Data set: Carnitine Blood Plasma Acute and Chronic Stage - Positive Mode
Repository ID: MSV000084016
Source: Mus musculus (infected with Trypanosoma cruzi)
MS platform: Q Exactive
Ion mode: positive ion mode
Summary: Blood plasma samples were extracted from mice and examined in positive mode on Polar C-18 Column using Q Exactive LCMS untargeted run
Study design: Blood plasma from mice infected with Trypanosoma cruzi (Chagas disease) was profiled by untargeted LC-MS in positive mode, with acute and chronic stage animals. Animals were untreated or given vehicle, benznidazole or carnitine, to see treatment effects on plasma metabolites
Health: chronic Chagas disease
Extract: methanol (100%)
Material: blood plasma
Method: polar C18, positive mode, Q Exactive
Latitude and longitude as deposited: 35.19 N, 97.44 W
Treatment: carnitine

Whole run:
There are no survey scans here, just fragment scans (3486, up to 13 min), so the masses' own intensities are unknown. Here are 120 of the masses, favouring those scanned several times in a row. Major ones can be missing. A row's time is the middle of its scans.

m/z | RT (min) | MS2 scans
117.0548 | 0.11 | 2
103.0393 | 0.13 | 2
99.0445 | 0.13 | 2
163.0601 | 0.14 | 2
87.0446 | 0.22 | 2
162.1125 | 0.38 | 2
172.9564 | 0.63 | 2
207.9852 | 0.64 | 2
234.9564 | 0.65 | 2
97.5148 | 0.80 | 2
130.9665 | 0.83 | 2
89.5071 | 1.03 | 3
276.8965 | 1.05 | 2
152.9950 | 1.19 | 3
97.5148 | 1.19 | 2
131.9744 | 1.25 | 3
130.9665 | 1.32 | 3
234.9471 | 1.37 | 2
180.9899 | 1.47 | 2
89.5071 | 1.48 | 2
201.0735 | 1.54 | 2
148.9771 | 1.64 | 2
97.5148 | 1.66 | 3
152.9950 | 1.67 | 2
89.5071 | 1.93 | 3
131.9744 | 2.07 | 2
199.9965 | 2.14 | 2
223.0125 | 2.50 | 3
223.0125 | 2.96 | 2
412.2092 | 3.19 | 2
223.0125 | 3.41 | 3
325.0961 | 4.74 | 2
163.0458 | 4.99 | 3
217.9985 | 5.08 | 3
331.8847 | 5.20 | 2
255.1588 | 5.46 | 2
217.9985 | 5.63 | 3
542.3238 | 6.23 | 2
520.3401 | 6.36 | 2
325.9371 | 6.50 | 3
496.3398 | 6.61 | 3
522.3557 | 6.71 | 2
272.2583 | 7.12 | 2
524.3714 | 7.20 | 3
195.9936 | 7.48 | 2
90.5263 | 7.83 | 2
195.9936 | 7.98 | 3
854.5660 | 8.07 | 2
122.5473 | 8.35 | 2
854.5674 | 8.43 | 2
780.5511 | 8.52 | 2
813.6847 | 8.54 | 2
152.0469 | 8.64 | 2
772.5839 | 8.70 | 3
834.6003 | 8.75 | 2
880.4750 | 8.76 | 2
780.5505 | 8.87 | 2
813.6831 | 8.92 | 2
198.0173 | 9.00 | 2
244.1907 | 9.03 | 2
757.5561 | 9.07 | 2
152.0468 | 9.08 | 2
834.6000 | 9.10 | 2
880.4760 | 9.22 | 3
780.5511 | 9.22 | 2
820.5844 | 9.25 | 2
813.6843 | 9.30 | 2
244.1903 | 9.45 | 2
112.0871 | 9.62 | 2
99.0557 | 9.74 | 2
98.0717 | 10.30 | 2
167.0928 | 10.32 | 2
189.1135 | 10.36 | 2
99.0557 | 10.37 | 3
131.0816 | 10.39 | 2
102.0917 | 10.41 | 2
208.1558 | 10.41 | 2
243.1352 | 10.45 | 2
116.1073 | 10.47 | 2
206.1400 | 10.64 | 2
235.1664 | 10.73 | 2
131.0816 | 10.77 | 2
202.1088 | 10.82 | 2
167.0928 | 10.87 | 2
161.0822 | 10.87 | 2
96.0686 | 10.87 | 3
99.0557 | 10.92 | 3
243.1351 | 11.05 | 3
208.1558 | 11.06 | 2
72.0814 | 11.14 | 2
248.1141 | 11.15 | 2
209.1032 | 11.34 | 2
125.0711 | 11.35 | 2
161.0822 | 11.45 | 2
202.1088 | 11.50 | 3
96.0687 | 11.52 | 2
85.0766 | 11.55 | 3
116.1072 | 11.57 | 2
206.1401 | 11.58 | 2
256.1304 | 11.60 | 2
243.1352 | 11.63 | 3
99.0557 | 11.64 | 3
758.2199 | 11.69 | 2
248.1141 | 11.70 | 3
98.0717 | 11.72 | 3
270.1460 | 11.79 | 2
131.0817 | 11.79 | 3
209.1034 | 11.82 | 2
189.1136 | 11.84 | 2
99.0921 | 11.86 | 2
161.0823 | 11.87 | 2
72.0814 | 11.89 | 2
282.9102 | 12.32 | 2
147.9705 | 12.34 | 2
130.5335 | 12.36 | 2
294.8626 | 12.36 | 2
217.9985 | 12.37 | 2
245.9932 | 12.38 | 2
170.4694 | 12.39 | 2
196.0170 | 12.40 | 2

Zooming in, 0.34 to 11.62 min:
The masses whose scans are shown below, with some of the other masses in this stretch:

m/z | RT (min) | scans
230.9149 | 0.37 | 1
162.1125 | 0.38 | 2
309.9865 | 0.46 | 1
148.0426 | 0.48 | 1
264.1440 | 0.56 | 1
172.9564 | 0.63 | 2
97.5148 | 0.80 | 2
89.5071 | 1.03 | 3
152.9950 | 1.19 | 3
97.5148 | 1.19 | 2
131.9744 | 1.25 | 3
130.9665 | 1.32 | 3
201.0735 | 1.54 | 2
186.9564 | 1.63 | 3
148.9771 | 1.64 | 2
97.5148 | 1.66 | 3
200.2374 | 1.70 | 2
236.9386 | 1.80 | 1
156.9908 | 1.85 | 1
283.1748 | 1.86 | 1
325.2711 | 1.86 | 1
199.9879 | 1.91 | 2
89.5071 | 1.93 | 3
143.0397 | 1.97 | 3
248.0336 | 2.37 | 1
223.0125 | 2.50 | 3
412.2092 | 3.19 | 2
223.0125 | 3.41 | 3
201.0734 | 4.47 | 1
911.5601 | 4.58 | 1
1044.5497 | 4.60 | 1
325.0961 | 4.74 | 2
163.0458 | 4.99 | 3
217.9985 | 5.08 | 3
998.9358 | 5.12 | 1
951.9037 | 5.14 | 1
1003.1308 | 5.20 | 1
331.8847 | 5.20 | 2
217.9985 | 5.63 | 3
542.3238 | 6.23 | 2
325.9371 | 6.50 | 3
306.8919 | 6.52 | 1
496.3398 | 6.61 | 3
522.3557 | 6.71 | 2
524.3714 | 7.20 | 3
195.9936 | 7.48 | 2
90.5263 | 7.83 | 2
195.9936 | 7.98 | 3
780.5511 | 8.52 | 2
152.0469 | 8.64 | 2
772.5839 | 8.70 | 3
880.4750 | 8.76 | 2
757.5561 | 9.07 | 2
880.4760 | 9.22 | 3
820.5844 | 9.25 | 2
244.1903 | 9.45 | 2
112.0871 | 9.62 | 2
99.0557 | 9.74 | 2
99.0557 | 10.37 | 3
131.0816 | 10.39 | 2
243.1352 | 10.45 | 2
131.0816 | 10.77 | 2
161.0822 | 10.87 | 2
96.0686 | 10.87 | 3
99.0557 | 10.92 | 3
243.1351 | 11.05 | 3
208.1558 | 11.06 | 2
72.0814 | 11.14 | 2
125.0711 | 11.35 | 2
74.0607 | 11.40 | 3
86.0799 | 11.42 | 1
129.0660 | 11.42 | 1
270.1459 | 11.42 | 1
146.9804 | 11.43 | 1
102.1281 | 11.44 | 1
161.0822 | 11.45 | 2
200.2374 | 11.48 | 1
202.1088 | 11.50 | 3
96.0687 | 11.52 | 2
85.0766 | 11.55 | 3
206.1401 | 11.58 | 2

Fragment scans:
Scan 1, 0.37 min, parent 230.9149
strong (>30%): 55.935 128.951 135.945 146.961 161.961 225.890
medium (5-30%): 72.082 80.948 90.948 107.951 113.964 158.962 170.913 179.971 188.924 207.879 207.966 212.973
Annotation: Reads as inorganic or metal-containing ion.

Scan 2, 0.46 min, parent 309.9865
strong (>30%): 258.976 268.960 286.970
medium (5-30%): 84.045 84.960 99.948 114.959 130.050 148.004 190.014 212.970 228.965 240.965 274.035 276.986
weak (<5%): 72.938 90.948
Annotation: Reads as inorganic or metal-containing ion.

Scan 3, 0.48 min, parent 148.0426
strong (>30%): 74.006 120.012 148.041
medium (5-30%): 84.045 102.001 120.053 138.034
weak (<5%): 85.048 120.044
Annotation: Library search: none. Formula candidates: C5H10NO2S+, score 0.93. Assuming C5H10NO2S+: fragment formulas: 120.012 C3H6NO2S+, 102.001 C3H4NOS+, 84.045 C4H6NO+, 74.006 C2H4NS+. Precursor loses C2H4 to 120.012, C2H6O to 102.001.

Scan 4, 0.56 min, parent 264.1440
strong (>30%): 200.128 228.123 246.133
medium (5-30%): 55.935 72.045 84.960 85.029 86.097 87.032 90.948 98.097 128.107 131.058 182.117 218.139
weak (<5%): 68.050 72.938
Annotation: C11H22NO6+; most likely C11H21NO6 as [M+H]+. No structure assigned. Likely class: Carboxylic acids and derivatives.
Possible structures for C11H21NO6 [M+H]+ (probability):
- CC(C)CC(NCC(=O)C(O)C(O)CO)C(=O)O 0.42
- CC(C)CC(NCC1(O)OCC(O)C1O)C(=O)O (in silico) 0.06
- CCC(C)C(NCC(=O)C(O)C(O)CO)C(=O)O 0.04
- not listed 0.48
Fragment ions:
- 68.050 C4H6N+
- 72.045 C3H6NO+
- 85.029 C4H5O2+
- 86.097 C5H12N+
- 98.097 C6H12N+
- 128.107 C7H14NO+
- 182.117 C10H16NO2+
- 200.128 C10H18NO3+
- 218.139 C10H20NO4+
- 228.123 C11H18NO4+

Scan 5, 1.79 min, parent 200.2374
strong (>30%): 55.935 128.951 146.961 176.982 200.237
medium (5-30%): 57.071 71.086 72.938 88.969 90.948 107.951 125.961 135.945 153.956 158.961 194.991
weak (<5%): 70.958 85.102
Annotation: Best ion formula, uncertain: C13H30N+. This spectrum alone may not be enough to confirm it. Some main peaks are unassigned, so the spectrum may be mixed.

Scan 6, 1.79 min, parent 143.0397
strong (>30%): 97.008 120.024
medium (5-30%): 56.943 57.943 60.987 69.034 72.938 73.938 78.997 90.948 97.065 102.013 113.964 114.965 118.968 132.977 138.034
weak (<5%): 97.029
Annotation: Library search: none. No confident formula. Small ions: 97.065 C6H9O+, 69.034 C4H5O+.

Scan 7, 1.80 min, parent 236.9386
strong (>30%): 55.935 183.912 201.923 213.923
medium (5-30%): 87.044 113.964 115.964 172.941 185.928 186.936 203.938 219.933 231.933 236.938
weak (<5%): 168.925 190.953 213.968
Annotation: Reads as inorganic or metal-containing ion.

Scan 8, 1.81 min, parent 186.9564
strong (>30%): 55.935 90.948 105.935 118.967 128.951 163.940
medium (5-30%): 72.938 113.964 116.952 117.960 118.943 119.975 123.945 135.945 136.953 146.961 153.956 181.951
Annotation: Reads as inorganic or metal-containing ion.

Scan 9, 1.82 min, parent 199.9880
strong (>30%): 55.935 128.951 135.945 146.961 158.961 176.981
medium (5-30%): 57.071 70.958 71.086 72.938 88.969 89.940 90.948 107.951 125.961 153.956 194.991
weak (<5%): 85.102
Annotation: Reads as inorganic or metal-containing ion.

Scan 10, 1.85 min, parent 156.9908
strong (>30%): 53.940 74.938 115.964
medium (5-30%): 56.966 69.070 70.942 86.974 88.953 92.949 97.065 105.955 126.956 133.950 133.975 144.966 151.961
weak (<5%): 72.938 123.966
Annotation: Reads as inorganic or metal-containing ion.

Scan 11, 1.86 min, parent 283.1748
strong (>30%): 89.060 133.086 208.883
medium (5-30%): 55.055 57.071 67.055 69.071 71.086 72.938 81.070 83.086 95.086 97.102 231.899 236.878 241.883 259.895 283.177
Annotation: [M+H]+ of C12H26O7; probably Hexaethylene glycol, OCCOCCOCCOCCOCCOCCO or a near isomer. Likely class: Organooxygen compounds.
Possible structures for C12H26O7 [M+H]+ (probability):
- Hexaethylene glycol, OCCOCCOCCOCCOCCOCCO 0.50
- not listed 0.50
Fragment ions:
- 55.055 C4H7+
- 57.071 C4H9+
- 67.055 C5H7+
- 69.071 C5H9+
- 71.086 C5H11+
- 81.070 C6H9+
- 83.086 C6H11+
- 89.060 C4H9O2+
- 95.086 C7H11+
- 97.102 C7H13+
- 133.086 C6H13O3+
- 283.177 C12H27O7+ precursor

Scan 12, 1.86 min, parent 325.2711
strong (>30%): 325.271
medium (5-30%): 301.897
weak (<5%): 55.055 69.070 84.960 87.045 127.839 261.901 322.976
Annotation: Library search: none. No confident formula. Small ions: 87.045 C4H7O2+, 69.070 C5H9+, 55.055 C4H7+.

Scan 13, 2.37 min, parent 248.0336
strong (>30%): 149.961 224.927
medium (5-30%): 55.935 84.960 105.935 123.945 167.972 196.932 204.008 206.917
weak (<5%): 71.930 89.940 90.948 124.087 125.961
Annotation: Reads as inorganic or metal-containing ion.

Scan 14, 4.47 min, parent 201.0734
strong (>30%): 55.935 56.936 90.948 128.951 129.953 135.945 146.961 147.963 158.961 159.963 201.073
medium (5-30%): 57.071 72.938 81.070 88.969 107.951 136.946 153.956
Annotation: Reads as inorganic or metal-containing ion.

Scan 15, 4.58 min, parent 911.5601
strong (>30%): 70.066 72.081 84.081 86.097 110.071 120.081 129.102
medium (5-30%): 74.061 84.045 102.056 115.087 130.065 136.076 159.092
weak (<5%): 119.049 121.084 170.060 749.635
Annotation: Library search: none. No confident formula. Small ions: 159.092 C10H11N2+, 130.065 C9H8N+, 120.081 C8H10N+, 115.087 C5H11N2O+, 110.071 C5H8N3+, 102.056 C4H8NO2+, 86.097 C5H12N+, 84.081 C5H10N+, 84.045 C4H6NO+, 74.061 C3H8NO+, 72.081 C4H10N+, 70.066 C4H8N+.

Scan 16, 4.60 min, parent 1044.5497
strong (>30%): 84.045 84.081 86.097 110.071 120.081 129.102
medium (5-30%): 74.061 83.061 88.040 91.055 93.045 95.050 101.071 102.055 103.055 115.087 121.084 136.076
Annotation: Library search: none. No confident formula. Small ions: 120.081 C8H10N+, 115.087 C5H11N2O+, 110.071 C5H8N3+, 103.055 C8H7+, 102.055 C4H8NO2+, 101.071 C4H9N2O+, 95.050 C6H7O+, 93.045 C5H5N2+, 91.055 C7H7+, 88.040 C3H6NO2+, 86.097 C5H12N+, 84.081 C5H10N+, 84.045 C4H6NO+, 83.061 C4H7N2+, 74.061 C3H8NO+.

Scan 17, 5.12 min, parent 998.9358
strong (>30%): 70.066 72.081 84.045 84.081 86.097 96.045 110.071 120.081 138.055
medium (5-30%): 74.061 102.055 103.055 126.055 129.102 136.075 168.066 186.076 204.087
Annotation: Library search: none. No confident formula. Small ions: 120.081 C8H10N+, 110.071 C5H8N3+, 103.055 C8H7+, 102.055 C4H8NO2+, 96.045 C5H6NO+, 86.097 C5H12N+, 84.081 C5H10N+, 84.045 C4H6NO+, 74.061 C3H8NO+, 72.081 C4H10N+, 70.066 C4H8N+.

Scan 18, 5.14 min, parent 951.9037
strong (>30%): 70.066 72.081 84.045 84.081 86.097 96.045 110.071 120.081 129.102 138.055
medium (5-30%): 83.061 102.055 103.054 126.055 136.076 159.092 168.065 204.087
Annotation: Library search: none. No confident formula. Small ions: 159.092 C10H11N2+, 129.102 C6H13N2O+, 126.055 C6H8NO2+, 120.081 C8H10N+, 110.071 C5H8N3+, 103.054 C8H7+, 102.055 C4H8NO2+, 96.045 C5H6NO+, 86.097 C5H12N+, 84.081 C5H10N+, 84.045 C4H6NO+, 83.061 C4H7N2+, 72.081 C4H10N+, 70.066 C4H8N+.

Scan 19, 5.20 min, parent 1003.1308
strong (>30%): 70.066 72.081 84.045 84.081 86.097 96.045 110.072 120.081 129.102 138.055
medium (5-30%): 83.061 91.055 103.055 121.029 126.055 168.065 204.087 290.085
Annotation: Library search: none. No confident formula. Small ions: 126.055 C6H8NO2+, 120.081 C8H10N+, 110.072 C5H8N3+, 103.055 C8H7+, 96.045 C5H6NO+, 91.055 C7H7+, 86.097 C5H12N+, 84.081 C5H10N+, 84.045 C4H6NO+, 83.061 C4H7N2+, 72.081 C4H10N+, 70.066 C4H8N+.

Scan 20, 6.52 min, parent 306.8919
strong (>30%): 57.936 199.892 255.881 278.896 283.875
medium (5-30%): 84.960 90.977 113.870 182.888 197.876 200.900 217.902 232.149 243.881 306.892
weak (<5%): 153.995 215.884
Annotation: Reads as inorganic or metal-containing ion.

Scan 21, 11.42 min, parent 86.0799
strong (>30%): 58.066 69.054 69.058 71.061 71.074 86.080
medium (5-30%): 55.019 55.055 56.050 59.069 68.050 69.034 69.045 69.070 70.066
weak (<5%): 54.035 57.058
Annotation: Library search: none. No confident formula. Precursor loses NH3 to 69.054.

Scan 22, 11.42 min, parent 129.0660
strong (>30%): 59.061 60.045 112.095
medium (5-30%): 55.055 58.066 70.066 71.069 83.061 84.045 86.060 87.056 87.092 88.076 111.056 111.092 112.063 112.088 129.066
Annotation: Ion formula C5H9N2O2+; adduct and structure open.
Fragment ions:
- 55.055 C4H7+
- 58.066 C3H8N+
- 59.061 C2H7N2+
- 60.045 C2H6NO+
- 70.066 C4H8N+
- 83.061 C4H7N2+
- 84.045 C4H6NO+
- 86.060 C4H8NO+
- 87.056 C3H7N2O+
- 111.056 C5H7N2O+
- 129.066 C5H9N2O2+ precursor

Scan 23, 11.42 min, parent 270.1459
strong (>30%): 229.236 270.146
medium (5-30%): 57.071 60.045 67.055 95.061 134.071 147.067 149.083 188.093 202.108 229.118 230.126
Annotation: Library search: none. No confident formula. Small ions: 149.083 C7H9N4+, 95.061 C5H7N2+, 60.045 C2H6NO+, 57.071 C4H9+.

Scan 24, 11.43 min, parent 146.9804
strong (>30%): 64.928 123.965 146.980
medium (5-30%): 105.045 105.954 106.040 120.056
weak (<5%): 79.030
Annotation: Likely magnesium adduct ion: MgC2H4N2O2Cl+.

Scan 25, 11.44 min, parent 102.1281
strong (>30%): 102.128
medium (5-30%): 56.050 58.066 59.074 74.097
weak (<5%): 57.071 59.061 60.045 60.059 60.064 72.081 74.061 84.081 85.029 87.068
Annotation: Tentatively Triethylamine, CCN(CC)CC (C6H15N, [M+H]+). Likely class: Organonitrogen compounds.
Possible structures for C6H15N [M+H]+ (probability):
- Triethylamine, CCN(CC)CC 0.58
- N,N-dimethylbutylamine, CCCCN(C)C 0.04
- hexylamine, CCCCCCN 0.03
- not listed 0.35
Fragment ions:
- 57.071 C4H9+
- 58.066 C3H8N+
- 72.081 C4H10N+
- 74.097 C4H12N+
- 102.128 C6H16N+ precursor

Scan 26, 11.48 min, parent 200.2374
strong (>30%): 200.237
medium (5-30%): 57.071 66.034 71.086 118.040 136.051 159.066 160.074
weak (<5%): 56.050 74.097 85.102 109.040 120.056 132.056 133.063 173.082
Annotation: Ion formula C13H30N+; adduct and structure open.

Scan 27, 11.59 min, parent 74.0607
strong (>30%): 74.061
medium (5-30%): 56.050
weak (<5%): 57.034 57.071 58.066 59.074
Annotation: Best ion formula, uncertain: C3H8NO+.
Possible structures for C3H7NO [M+H]+ (probability):
- 2-aminoprop-2-en-1-ol, C=C(N)CO 0.15
- N-Methylacetamide, CNC(C)=O 0.11
- Propanamide, CCC(N)=O 0.09
- 3-aminoprop-2-en-1-ol, NC=CCO 0.08
- Aminoacetone, CC(=O)CN 0.07
- not listed 0.50
Fragment ions:
- 56.050 C3H6N+
- 57.034 C3H5O+
- 74.061 C3H8NO+ precursor

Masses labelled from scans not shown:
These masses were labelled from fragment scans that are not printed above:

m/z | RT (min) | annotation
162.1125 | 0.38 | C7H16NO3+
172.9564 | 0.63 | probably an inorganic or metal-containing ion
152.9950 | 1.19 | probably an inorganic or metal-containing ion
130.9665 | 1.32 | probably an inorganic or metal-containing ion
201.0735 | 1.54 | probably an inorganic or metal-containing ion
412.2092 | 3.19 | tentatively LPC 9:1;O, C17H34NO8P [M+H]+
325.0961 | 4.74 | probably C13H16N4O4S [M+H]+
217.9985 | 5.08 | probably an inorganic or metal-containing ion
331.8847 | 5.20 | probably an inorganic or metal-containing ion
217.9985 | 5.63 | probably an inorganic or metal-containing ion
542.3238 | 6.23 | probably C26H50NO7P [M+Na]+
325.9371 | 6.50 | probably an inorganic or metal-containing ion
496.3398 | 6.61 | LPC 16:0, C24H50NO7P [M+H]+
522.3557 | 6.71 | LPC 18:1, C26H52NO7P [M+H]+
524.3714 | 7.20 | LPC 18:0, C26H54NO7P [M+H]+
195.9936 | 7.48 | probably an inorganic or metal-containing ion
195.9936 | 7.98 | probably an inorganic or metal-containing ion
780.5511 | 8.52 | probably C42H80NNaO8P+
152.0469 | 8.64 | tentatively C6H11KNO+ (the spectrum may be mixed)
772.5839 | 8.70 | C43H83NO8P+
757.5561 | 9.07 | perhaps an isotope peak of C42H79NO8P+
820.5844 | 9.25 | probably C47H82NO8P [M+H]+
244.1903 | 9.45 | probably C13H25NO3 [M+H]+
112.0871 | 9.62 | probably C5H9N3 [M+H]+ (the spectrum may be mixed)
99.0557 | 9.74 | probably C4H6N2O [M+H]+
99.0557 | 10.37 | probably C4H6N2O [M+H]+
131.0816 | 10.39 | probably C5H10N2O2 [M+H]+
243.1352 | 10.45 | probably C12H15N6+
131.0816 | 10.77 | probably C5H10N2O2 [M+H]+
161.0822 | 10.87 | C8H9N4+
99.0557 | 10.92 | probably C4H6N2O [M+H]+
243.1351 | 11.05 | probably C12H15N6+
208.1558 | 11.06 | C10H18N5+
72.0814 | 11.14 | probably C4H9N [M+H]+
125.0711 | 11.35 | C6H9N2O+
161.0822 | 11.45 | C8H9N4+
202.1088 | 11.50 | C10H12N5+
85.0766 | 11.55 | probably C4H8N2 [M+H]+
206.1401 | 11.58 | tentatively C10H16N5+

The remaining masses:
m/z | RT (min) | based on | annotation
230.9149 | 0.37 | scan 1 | probably an inorganic or metal-containing ion
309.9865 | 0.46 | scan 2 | probably an inorganic or metal-containing ion
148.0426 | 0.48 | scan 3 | unknown
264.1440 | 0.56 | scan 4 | probably C11H21NO6 [M+H]+
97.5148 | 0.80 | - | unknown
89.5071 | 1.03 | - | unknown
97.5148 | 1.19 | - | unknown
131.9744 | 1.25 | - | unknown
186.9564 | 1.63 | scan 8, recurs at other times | probably an inorganic or metal-containing ion (perhaps background, or a peak's tail)
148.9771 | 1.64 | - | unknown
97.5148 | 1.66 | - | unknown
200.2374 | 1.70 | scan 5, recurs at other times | tentatively C13H30N+ (the spectrum may be mixed) (perhaps background, or a peak's tail)
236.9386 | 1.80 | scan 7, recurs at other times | probably an inorganic or metal-containing ion (perhaps background, or a peak's tail)
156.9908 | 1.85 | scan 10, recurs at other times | probably an inorganic or metal-containing ion (perhaps background, or a peak's tail)
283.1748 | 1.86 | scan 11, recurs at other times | likely Hexaethylene glycol or an isomer, C12H26O7 [M+H]+, usually a lab contaminant (perhaps background, or a peak's tail)
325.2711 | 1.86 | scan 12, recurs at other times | unknown (perhaps background, or a peak's tail)
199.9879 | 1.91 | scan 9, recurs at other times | probably an inorganic or metal-containing ion (perhaps background, or a peak's tail)
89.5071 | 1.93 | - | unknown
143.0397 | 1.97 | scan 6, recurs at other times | unknown (perhaps background, or a peak's tail)
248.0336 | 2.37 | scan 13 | probably an inorganic or metal-containing ion
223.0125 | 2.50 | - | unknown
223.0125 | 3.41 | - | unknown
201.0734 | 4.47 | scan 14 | probably an inorganic or metal-containing ion
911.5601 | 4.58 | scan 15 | unknown
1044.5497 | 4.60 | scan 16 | unknown
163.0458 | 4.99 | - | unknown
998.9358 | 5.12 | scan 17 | unknown
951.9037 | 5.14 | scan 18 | unknown
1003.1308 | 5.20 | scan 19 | unknown
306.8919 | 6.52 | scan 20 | probably an inorganic or metal-containing ion
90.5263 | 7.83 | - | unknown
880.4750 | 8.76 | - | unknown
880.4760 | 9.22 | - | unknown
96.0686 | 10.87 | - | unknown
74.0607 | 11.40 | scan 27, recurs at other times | tentatively C3H8NO+ (perhaps background, or a peak's tail)
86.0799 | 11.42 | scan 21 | unknown
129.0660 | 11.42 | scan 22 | C5H9N2O2+
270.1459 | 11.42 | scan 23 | unknown
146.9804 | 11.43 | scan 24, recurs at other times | probably a magnesium adduct ion (perhaps background, or a peak's tail)
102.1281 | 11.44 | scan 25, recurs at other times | tentatively Triethylamine, C6H15N [M+H]+, usually a lab contaminant (perhaps background, or a peak's tail)
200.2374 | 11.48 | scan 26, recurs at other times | probably C13H30N+ (perhaps background, or a peak's tail)
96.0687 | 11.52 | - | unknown